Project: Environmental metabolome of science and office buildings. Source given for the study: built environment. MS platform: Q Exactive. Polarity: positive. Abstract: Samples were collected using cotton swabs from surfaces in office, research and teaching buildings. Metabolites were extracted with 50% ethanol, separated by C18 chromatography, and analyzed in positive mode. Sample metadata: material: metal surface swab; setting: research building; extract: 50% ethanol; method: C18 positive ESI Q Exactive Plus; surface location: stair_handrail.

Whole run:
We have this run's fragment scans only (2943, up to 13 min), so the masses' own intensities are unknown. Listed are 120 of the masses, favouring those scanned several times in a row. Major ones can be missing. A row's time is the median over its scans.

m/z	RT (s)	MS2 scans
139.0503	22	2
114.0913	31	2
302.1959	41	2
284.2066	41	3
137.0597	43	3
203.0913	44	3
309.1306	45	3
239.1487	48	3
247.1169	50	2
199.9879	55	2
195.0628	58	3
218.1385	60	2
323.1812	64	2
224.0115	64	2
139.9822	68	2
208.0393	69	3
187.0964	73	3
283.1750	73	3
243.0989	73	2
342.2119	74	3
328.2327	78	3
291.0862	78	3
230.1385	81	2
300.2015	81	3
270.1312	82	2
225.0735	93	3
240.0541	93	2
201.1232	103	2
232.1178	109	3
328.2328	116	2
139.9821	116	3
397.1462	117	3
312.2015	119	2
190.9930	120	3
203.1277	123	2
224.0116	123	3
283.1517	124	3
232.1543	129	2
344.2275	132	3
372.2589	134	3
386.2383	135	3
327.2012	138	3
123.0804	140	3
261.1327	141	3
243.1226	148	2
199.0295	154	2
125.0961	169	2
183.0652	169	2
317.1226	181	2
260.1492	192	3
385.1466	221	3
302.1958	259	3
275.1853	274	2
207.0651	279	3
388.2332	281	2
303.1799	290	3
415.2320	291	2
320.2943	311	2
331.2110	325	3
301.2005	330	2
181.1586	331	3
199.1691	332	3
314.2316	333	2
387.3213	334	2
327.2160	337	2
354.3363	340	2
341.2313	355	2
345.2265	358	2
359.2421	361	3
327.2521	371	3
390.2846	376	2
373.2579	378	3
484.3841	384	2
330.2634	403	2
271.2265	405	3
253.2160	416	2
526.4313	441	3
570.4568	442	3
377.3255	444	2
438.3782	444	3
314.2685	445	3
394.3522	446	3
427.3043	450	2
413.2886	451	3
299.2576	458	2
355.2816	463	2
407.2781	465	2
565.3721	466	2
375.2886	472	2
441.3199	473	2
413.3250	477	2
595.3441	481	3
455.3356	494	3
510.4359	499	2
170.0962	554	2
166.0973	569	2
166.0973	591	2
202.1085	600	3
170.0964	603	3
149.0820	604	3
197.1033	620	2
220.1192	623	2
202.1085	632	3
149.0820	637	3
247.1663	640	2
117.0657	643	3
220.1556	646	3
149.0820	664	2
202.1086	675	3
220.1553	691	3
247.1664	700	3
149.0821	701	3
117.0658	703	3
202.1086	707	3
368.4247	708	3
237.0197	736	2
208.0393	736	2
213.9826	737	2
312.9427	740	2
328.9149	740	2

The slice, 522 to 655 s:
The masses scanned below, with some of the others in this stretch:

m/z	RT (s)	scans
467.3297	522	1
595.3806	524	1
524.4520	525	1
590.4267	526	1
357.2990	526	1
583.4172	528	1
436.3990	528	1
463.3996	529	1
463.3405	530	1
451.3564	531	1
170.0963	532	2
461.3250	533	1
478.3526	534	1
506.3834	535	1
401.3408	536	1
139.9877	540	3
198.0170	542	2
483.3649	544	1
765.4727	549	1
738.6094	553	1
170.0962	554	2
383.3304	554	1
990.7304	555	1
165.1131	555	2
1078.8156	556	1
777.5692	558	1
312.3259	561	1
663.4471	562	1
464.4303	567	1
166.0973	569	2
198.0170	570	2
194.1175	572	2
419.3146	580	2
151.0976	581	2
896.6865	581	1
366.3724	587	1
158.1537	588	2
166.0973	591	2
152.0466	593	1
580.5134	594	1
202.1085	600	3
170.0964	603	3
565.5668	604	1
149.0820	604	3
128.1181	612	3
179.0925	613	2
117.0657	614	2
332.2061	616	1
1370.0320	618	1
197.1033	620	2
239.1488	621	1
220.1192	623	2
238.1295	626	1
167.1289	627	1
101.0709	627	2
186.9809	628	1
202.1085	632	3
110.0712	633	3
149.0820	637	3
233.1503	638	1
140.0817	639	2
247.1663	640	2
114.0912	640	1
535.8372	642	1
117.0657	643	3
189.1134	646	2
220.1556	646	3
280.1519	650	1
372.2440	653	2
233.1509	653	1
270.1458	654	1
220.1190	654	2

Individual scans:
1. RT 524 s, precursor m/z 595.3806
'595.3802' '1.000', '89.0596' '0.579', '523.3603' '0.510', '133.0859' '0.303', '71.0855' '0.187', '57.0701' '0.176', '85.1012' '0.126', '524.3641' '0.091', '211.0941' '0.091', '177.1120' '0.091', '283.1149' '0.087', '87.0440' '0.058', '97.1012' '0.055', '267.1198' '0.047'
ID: Fragments with one fitting formula: 133.0859 C6H13O3+, 97.1012 C7H13+, 89.0596 C4H9O2+, 87.0440 C4H7O2+, 85.1012 C6H13+, 71.0855 C5H11+, 57.0701 C4H9+. Possible markers: 133.0859 (polyethylene glycol unit), 89.0596 (polyethylene glycol unit). Candidate ion formulas, none certain: C31H56NaO9+, score 0.19. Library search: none.

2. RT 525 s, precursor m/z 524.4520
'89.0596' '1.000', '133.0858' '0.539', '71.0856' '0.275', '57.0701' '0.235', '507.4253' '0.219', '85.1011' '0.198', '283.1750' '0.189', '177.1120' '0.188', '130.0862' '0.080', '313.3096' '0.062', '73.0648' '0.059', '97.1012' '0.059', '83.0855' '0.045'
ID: [M+NH4]+ of C28H58O7; a weak lead is CCCCCCCCCCCCCCCCOCCOCCOCCOCCOCCOCCO or something close to it. Likely class: Organooxygen compounds.
Annotated peaks:
- m/z 57.0701 C4H9+
- m/z 71.0856 C5H11+
- m/z 73.0648 C4H9O+
- m/z 83.0855 C6H11+
- m/z 85.1011 C6H13+
- m/z 97.1012 C7H13+
- m/z 283.1750 C12H27O7+
- m/z 507.4253 C28H59O7+ (loss of NH3)

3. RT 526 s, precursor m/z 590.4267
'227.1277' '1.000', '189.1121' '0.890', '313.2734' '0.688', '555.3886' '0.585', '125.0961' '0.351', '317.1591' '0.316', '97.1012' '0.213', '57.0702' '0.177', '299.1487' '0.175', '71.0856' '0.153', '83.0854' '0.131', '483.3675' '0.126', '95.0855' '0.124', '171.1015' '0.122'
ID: Best ion formula, uncertain: C31H60NO9+. Another ion of the same compound would help confirm this.
Annotated peaks:
- m/z 57.0702 C4H9+
- m/z 71.0856 C5H11+
- m/z 83.0854 C6H11+
- m/z 95.0855 C7H11+
- m/z 97.1012 C7H13+
- m/z 125.0961 C8H13O+
- m/z 171.1015 C9H15O3+
- m/z 189.1121 C9H17O4+
- m/z 227.1277 C12H19O4+
- m/z 299.1487 C15H23O6+
- m/z 313.2734 C19H37O3+
- m/z 317.1591 C15H25O7+
- m/z 483.3675 C28H51O6+
- m/z 555.3886 C31H55O8+ (loss of H2O + NH3)

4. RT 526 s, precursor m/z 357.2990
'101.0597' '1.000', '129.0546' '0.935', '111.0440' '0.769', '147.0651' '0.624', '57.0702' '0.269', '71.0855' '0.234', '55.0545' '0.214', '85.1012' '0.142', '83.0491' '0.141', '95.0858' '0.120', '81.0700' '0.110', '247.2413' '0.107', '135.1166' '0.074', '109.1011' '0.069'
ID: C21H41O4+; most likely C21H40O4 as [M+H]+. No structure assigned. Likely class: Fatty Acyls.
Annotated peaks:
- m/z 55.0545 C4H7+
- m/z 57.0702 C4H9+
- m/z 71.0855 C5H11+
- m/z 81.0700 C6H9+
- m/z 83.0491 C5H7O+
- m/z 85.1012 C6H13+
- m/z 95.0858 C7H11+
- m/z 101.0597 C5H9O2+
- m/z 109.1011 C8H13+
- m/z 111.0440 C6H7O2+
- m/z 129.0546 C6H9O3+
- m/z 135.1166 C10H15+
- m/z 147.0651 C6H11O4+
- m/z 247.2413 C18H31+

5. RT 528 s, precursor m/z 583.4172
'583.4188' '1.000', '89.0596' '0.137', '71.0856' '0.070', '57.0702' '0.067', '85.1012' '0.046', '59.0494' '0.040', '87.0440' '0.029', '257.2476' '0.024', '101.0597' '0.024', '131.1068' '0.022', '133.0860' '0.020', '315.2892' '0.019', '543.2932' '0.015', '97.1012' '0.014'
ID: Fragments with one fitting formula: 133.0860 C6H13O3+, 131.1068 C7H15O2+, 101.0597 C5H9O2+, 97.1012 C7H13+, 89.0596 C4H9O2+, 87.0440 C4H7O2+, 85.1012 C6H13+, 71.0856 C5H11+, 59.0494 C3H7O+, 57.0702 C4H9+. Possible markers: 89.0596 (polyethylene glycol unit). Formula: undetermined. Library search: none.

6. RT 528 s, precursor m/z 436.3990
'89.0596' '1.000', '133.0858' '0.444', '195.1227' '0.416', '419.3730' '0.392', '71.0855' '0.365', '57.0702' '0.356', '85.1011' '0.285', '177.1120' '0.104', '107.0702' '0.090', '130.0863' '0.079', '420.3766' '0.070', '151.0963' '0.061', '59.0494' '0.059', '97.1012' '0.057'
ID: [M+NH4]+ of C24H50O5; a weak lead is 2-[2-[2-(2-hexadecoxyethoxy)ethoxy]ethoxy]ethanol, CCCCCCCCCCCCCCCCOCCOCCOCCOCCO or something close to it. Likely class: Organooxygen compounds.
Annotated peaks:
- m/z 57.0702 C4H9+
- m/z 59.0494 C3H7O+
- m/z 71.0855 C5H11+
- m/z 85.1011 C6H13+
- m/z 97.1012 C7H13+
- m/z 107.0702 C4H11O3+
- m/z 151.0963 C6H15O4+
- m/z 195.1227 C8H19O5+
- m/z 419.3730 C24H51O5+ (loss of NH3)

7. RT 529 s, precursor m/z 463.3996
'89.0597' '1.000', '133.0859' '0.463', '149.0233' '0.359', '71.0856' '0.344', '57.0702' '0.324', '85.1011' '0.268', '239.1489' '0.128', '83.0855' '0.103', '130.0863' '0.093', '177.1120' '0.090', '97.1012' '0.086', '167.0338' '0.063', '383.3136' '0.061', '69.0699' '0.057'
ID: [M+H]+ of C26H54O6; a weak lead is 2-[2-[2-[2-(2-hexadecoxyethoxy)ethoxy]ethoxy]ethoxy]ethanol, CCCCCCCCCCCCCCCCOCCOCCOCCOCCOCCO or something close to it. Likely class: Organooxygen compounds.
Candidates for C26H54O6 [M+H]+, with the chance of each:
- 2-[2-[2-[2-(2-hexadecoxyethoxy)ethoxy]ethoxy]ethoxy]ethanol, CCCCCCCCCCCCCCCCOCCOCCOCCOCCOCCO 0.38
- not listed 0.62
Annotated peaks:
- m/z 57.0702 C4H9+
- m/z 69.0699 C5H9+
- m/z 71.0856 C5H11+
- m/z 83.0855 C6H11+
- m/z 85.1011 C6H13+
- m/z 97.1012 C7H13+
- m/z 239.1489 C10H23O6+

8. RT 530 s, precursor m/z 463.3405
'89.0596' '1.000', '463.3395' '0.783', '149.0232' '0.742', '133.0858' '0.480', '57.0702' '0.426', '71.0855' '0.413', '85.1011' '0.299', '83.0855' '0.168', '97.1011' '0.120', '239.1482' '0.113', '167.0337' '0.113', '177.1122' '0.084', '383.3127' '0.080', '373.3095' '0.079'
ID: Fragments with one fitting formula: 133.0858 C6H13O3+, 97.1011 C7H13+, 89.0596 C4H9O2+, 85.1011 C6H13+, 83.0855 C6H11+, 71.0855 C5H11+, 57.0702 C4H9+. Possible markers: 133.0858 (polyethylene glycol unit), 89.0596 (polyethylene glycol unit). Formula: undetermined. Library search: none.

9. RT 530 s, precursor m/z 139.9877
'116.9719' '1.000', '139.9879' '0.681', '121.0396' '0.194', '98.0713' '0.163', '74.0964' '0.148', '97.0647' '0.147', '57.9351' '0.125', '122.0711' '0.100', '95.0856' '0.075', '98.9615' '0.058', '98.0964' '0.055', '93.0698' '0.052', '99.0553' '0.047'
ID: Likely inorganic or metal-containing ion. This scan alone may not settle the call.

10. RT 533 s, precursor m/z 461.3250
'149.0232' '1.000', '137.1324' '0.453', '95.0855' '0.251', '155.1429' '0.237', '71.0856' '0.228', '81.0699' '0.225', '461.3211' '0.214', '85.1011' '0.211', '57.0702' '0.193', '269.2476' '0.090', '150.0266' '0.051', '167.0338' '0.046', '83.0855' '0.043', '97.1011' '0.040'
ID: The ion is C28H45O5+.
Annotated peaks:
- m/z 57.0702 C4H9+
- m/z 71.0856 C5H11+
- m/z 81.0699 C6H9+
- m/z 83.0855 C6H11+
- m/z 85.1011 C6H13+
- m/z 95.0855 C7H11+
- m/z 97.1011 C7H13+
- m/z 137.1324 C10H17+
- m/z 149.0232 C8H5O3+
- m/z 155.1429 C10H19O+
- m/z 167.0338 C8H7O4+
- m/z 269.2476 C17H33O2+
- m/z 461.3211 C28H45O5+ (precursor)

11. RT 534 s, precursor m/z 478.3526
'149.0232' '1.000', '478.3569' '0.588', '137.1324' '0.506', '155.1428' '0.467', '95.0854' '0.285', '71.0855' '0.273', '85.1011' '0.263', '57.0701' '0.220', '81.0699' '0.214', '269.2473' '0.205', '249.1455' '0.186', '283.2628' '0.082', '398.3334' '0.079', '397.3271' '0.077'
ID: Fragments with one fitting formula: 155.1428 C10H19O+, 137.1324 C10H17+, 95.0854 C7H11+, 85.1011 C6H13+, 81.0699 C6H9+, 71.0855 C5H11+, 57.0701 C4H9+. Formula: undetermined. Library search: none.

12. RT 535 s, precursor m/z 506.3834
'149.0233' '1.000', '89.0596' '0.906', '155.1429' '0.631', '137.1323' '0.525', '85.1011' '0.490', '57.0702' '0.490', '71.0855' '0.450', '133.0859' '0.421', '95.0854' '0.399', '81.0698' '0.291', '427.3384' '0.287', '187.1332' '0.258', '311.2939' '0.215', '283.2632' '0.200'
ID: Best ion formula, uncertain: C30H52NO5+. The call may need more than this one scan.
Annotated peaks:
- m/z 57.0702 C4H9+
- m/z 71.0855 C5H11+
- m/z 81.0698 C6H9+
- m/z 85.1011 C6H13+
- m/z 95.0854 C7H11+
- m/z 137.1323 C10H17+
- m/z 149.0233 C8H5O3+
- m/z 155.1429 C10H19O+
- m/z 187.1332 C10H19O3+
- m/z 283.2632 C18H35O2+
- m/z 311.2939 C20H39O2+

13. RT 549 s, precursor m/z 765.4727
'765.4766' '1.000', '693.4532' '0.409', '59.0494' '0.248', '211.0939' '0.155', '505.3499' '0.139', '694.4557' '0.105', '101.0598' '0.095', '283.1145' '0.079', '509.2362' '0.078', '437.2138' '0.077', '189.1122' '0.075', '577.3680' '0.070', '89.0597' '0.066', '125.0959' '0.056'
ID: Fragments with one fitting formula: 125.0959 C8H13O+, 101.0598 C5H9O2+, 89.0597 C4H9O2+, 59.0494 C3H7O+. Possible markers: 89.0597 (polyethylene glycol unit). Formula: undetermined. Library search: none.

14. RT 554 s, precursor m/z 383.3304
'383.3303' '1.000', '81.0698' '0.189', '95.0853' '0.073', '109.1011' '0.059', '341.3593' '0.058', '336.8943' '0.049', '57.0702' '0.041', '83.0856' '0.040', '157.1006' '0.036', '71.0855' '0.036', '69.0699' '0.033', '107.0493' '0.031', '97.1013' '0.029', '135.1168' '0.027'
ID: C27H43O+; most likely C27H42O as [M+H]+. No structure assigned.
Candidates for C27H42O [M+H]+, with the chance of each:
- 3,5-cholestadien-7-one, CC(C)CCCC(C)C1CCC2C3C(=O)C=C4C=CCCC4(C)C3CCC12C 0.07
- CC(C)CCCC(C)C1CCC2C3=CC=C4CC(=O)CCC4(C)C3CCC21C 0.06
- not listed 0.87
Annotated peaks:
- m/z 57.0702 C4H9+
- m/z 69.0699 C5H9+
- m/z 71.0855 C5H11+
- m/z 81.0698 C6H9+
- m/z 83.0856 C6H11+
- m/z 95.0853 C7H11+
- m/z 97.1013 C7H13+
- m/z 107.0493 C7H7O+
- m/z 109.1011 C8H13+
- m/z 135.1168 C10H15+
- m/z 157.1006 C12H13+
- m/z 383.3303 C27H43O+ (precursor)

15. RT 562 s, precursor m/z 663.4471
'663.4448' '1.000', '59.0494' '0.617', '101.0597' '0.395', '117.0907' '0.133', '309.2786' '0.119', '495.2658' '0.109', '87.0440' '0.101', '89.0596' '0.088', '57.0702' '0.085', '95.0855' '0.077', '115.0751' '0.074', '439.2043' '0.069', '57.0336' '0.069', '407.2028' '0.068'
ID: Fragments with one fitting formula: 117.0907 C6H13O2+, 115.0751 C6H11O2+, 101.0597 C5H9O2+, 95.0855 C7H11+, 89.0596 C4H9O2+, 87.0440 C4H7O2+, 59.0494 C3H7O+, 57.0702 C4H9+, 57.0336 C3H5O+. Candidate ion formulas, none certain: C38H63O9+, score 0.44. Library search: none.

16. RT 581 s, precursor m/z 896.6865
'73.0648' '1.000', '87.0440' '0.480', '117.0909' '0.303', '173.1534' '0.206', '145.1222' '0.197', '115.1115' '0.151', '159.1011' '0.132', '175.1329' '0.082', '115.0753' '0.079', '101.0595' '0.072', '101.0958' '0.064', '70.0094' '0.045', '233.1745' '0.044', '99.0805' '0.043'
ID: Fragments with one fitting formula: 173.1534 C10H21O2+, 145.1222 C8H17O2+, 117.0909 C6H13O2+, 115.1115 C7H15O+, 115.0753 C6H11O2+, 101.0958 C6H13O+, 101.0595 C5H9O2+, 87.0440 C4H7O2+, 73.0648 C4H9O+. Formula: undetermined. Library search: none.

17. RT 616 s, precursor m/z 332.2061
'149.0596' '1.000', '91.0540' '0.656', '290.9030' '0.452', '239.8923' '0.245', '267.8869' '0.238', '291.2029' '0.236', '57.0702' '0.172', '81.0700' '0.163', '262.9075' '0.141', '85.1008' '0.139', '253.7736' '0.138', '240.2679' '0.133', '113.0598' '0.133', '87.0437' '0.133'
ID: Best ion formula, uncertain: C16H30NO6+. The call may need more than this one scan.
Annotated peaks:
- m/z 57.0702 C4H9+
- m/z 81.0700 C6H9+
- m/z 85.1008 C6H13+
- m/z 87.0437 C4H7O2+
- m/z 91.0540 C7H7+
- m/z 113.0598 C6H9O2+
- m/z 149.0596 C9H9O2+

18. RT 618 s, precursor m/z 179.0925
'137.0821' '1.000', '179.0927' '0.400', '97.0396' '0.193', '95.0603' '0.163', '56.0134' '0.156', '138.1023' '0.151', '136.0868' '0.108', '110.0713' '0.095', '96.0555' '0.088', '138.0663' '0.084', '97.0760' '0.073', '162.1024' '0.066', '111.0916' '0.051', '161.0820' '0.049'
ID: The ion is C8H11N4O+.
Annotated peaks:
- m/z 56.0134 C2H2NO+
- m/z 95.0603 C5H7N2+ (loss of C3H4N2O)
- m/z 96.0555 C4H6N3+ (loss of C4H5NO)
- m/z 97.0396 C4H5N2O+ (loss of C4H6N2)
- m/z 97.0760 C5H9N2+ (loss of C3H2N2O)
- m/z 110.0713 C5H8N3+ (loss of C3H3NO)
- m/z 111.0916 C6H11N2+ (loss of C2N2O)
- m/z 136.0868 C7H10N3+ (loss of HNCO)
- m/z 137.0821 C6H9N4+ (loss of C2H2O)
- m/z 138.0663 C6H8N3O+ (loss of C2H3N)
- m/z 161.0820 C8H9N4+ (loss of H2O)
- m/z 179.0927 C8H11N4O+ (precursor)

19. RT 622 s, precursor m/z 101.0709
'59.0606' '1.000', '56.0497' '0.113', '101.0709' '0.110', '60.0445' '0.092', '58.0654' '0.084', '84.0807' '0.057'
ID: C4H9N2O+; most likely C4H8N2O as [M+H]+. No structure assigned.
Annotated peaks:
- m/z 56.0497 C3H6N+ (loss of CH3NO)
- m/z 58.0654 C3H8N+ (loss of HNCO)
- m/z 59.0606 C2H7N2+ (loss of C2H2O)
- m/z 60.0445 C2H6NO+ (loss of C2H3N)
- m/z 101.0709 C4H9N2O+ (precursor)

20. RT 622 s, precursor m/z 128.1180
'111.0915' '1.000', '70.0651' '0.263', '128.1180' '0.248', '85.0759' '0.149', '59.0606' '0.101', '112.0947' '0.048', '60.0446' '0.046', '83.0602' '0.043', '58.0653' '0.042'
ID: The ion is C6H14N3+.
Candidates for C6H13N3 [M+H]+, with the chance of each:
- 2-(2-methyl-4,5-dihydroimidazol-1-yl)ethanamine, CC1=NCCN1CCN 0.10
- not listed 0.90
Annotated peaks:
- m/z 58.0653 C3H8N+ (loss of C3H6N2)
- m/z 59.0606 C2H7N2+ (loss of C4H7N)
- m/z 70.0651 C4H8N+ (loss of C2H6N2)
- m/z 83.0602 C4H7N2+ (loss of C2H7N)
- m/z 85.0759 C4H9N2+ (loss of C2H5N)
- m/z 111.0915 C6H11N2+ (loss of NH3)
- m/z 128.1180 C6H14N3+ (precursor)

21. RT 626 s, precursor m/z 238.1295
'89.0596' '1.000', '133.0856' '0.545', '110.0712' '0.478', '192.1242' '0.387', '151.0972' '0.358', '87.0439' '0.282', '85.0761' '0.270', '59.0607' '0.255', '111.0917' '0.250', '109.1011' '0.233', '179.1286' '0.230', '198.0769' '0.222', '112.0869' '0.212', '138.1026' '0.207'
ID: The ion is C10H16N5O2+. Another ion of the same compound would help confirm this.
Annotated peaks:
- m/z 59.0607 C2H7N2+
- m/z 85.0761 C4H9N2+
- m/z 87.0439 C4H7O2+
- m/z 110.0712 C5H8N3+
- m/z 111.0917 C6H11N2+
- m/z 112.0869 C5H10N3+
- m/z 138.1026 C7H12N3+
- m/z 151.0972 C7H11N4+ (loss of C3H5NO2)
- m/z 179.1286 C9H15N4+ (loss of CHNO2)
- m/z 192.1242 C9H14N5+ (loss of CH2O2)

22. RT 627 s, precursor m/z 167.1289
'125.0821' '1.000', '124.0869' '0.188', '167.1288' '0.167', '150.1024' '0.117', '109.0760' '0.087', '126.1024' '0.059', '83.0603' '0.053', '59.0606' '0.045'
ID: The ion is C8H15N4+.
Annotated peaks:
- m/z 59.0606 C2H7N2+
- m/z 83.0603 C4H7N2+ (loss of C4H8N2)
- m/z 109.0760 C6H9N2+ (loss of C2H6N2)
- m/z 124.0869 C6H10N3+ (loss of C2H5N)
- m/z 125.0821 C5H9N4+ (loss of C3H6)
- m/z 126.1024 C6H12N3+ (loss of C2H3N)
- m/z 150.1024 C8H12N3+ (loss of NH3)
- m/z 167.1288 C8H15N4+ (precursor)

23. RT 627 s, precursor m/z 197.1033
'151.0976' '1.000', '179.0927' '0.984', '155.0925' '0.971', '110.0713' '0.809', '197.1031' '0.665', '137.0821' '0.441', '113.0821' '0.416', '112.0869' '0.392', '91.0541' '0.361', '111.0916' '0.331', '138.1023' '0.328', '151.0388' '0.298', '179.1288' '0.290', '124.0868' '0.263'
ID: C8H13N4O2+; most likely C8H12N4O2 as [M+H]+. No structure assigned.
Annotated peaks:
- m/z 110.0713 C5H8N3+ (loss of C3H5NO2)
- m/z 111.0916 C6H11N2+ (loss of C2H2N2O2)
- m/z 112.0869 C5H10N3+ (loss of C3H3NO2)
- m/z 113.0821 C4H9N4+ (loss of C4H4O2)
- m/z 124.0868 C6H10N3+ (loss of C2H3NO2)
- m/z 137.0821 C6H9N4+ (loss of C2H4O2)
- m/z 138.1023 C7H12N3+ (loss of CHNO2)
- m/z 151.0976 C7H11N4+ (loss of CH2O2)
- m/z 155.0925 C6H11N4O+ (loss of C2H2O)
- m/z 179.0927 C8H11N4O+ (loss of H2O)
- m/z 197.1031 C8H13N4O2+ (precursor)

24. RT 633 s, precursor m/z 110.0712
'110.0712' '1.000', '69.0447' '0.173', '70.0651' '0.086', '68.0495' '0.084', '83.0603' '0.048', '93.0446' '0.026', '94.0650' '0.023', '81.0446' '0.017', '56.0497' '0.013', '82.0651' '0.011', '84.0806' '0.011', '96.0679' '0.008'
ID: The ion is C5H8N3+. May be an in-source fragment.
Annotated peaks:
- m/z 56.0497 C3H6N+ (loss of C2H2N2)
- m/z 68.0495 C4H6N+ (loss of CH2N2)
- m/z 69.0447 C3H5N2+ (loss of C2H3N)
- m/z 70.0651 C4H8N+ (loss of CN2)
- m/z 81.0446 C4H5N2+ (loss of CH3N)
- m/z 83.0603 C4H7N2+ (loss of HCN)
- m/z 93.0446 C5H5N2+ (loss of NH3)
- m/z 110.0712 C5H8N3+ (precursor)

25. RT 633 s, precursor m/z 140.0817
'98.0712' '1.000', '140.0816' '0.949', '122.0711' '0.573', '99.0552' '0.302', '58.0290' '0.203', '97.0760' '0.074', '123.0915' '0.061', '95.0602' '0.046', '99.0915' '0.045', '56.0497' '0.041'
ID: The ion is C6H10N3O+.
Annotated peaks:
- m/z 56.0497 C3H6N+ (loss of C3H4N2O)
- m/z 58.0290 C2H4NO+ (loss of C4H6N2)
- m/z 95.0602 C5H7N2+ (loss of CH3NO)
- m/z 97.0760 C5H9N2+ (loss of HNCO)
- m/z 98.0712 C4H8N3+ (loss of C2H2O)
- m/z 99.0552 C4H7N2O+ (loss of C2H3N)
- m/z 122.0711 C6H8N3+ (loss of H2O)
- m/z 140.0816 C6H10N3O+ (precursor)

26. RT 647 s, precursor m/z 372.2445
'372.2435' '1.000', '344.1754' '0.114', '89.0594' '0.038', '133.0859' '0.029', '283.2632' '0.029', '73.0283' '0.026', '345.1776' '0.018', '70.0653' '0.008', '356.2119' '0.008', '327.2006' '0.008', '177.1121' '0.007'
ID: Best ion formula, uncertain: C25H30N3+.

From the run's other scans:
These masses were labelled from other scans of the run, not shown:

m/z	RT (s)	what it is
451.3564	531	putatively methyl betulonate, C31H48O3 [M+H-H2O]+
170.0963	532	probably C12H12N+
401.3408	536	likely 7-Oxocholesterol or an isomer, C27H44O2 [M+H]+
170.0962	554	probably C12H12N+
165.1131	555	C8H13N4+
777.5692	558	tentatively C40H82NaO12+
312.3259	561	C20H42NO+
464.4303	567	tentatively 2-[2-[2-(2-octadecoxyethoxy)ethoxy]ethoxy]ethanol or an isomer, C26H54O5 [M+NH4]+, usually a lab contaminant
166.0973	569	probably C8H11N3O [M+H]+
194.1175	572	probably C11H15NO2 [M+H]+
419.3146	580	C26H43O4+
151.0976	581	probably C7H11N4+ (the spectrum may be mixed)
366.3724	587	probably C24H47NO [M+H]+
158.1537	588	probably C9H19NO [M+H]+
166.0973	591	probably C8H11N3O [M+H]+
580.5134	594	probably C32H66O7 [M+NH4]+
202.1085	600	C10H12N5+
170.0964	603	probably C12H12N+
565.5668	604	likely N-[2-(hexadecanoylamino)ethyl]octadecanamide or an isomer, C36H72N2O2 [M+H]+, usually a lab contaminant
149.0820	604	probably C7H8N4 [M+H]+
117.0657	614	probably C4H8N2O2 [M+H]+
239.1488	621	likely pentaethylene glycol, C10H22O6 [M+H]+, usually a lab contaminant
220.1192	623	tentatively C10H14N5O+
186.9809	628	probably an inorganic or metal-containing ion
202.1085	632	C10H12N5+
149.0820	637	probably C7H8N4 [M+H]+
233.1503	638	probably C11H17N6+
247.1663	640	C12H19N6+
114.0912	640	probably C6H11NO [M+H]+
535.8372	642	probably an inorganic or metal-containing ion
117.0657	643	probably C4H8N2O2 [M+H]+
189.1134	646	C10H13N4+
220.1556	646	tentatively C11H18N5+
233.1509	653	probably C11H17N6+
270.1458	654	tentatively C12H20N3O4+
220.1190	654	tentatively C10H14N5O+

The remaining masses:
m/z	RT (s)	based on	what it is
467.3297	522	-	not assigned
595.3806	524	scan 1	not assigned
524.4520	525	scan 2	tentatively CCCCCCCCCCCCCCCCOCCOCCOCCOCCOCCOCCO or an isomer, C28H58O7 [M+NH4]+, usually a lab contaminant
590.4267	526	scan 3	tentatively C31H60NO9+
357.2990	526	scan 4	probably C21H40O4 [M+H]+
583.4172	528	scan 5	not assigned
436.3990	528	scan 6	tentatively 2-[2-[2-(2-hexadecoxyethoxy)ethoxy]ethoxy]ethanol or an isomer, C24H50O5 [M+NH4]+, usually a lab contaminant
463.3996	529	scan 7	tentatively 2-[2-[2-[2-(2-hexadecoxyethoxy)ethoxy]ethoxy]ethoxy]ethanol or an isomer, C26H54O6 [M+H]+, usually a lab contaminant
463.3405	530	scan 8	not assigned
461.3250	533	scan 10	C28H45O5+
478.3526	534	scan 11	not assigned
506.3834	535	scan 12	tentatively C30H52NO5+
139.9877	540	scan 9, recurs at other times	probably an inorganic or metal-containing ion (perhaps background, or a peak's tail)
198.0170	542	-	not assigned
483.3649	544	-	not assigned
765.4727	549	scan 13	not assigned
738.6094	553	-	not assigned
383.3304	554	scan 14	probably C27H42O [M+H]+
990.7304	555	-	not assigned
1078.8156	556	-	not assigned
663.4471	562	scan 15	not assigned
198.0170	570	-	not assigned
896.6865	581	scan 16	not assigned
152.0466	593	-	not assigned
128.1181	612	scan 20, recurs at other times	C6H14N3+ (perhaps background, or a peak's tail)
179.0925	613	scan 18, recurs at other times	C8H11N4O+ (perhaps background, or a peak's tail)
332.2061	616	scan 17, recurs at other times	tentatively C16H30NO6+ (perhaps background, or a peak's tail)
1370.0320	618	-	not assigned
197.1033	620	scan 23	probably C8H12N4O2 [M+H]+
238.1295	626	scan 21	probably C10H16N5O2+
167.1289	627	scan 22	C8H15N4+
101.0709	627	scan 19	probably C4H8N2O [M+H]+
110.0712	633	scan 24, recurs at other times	C5H8N3+ (perhaps background, or a peak's tail)
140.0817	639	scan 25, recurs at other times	C6H10N3O+ (perhaps background, or a peak's tail)
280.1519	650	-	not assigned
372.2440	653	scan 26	tentatively C25H30N3+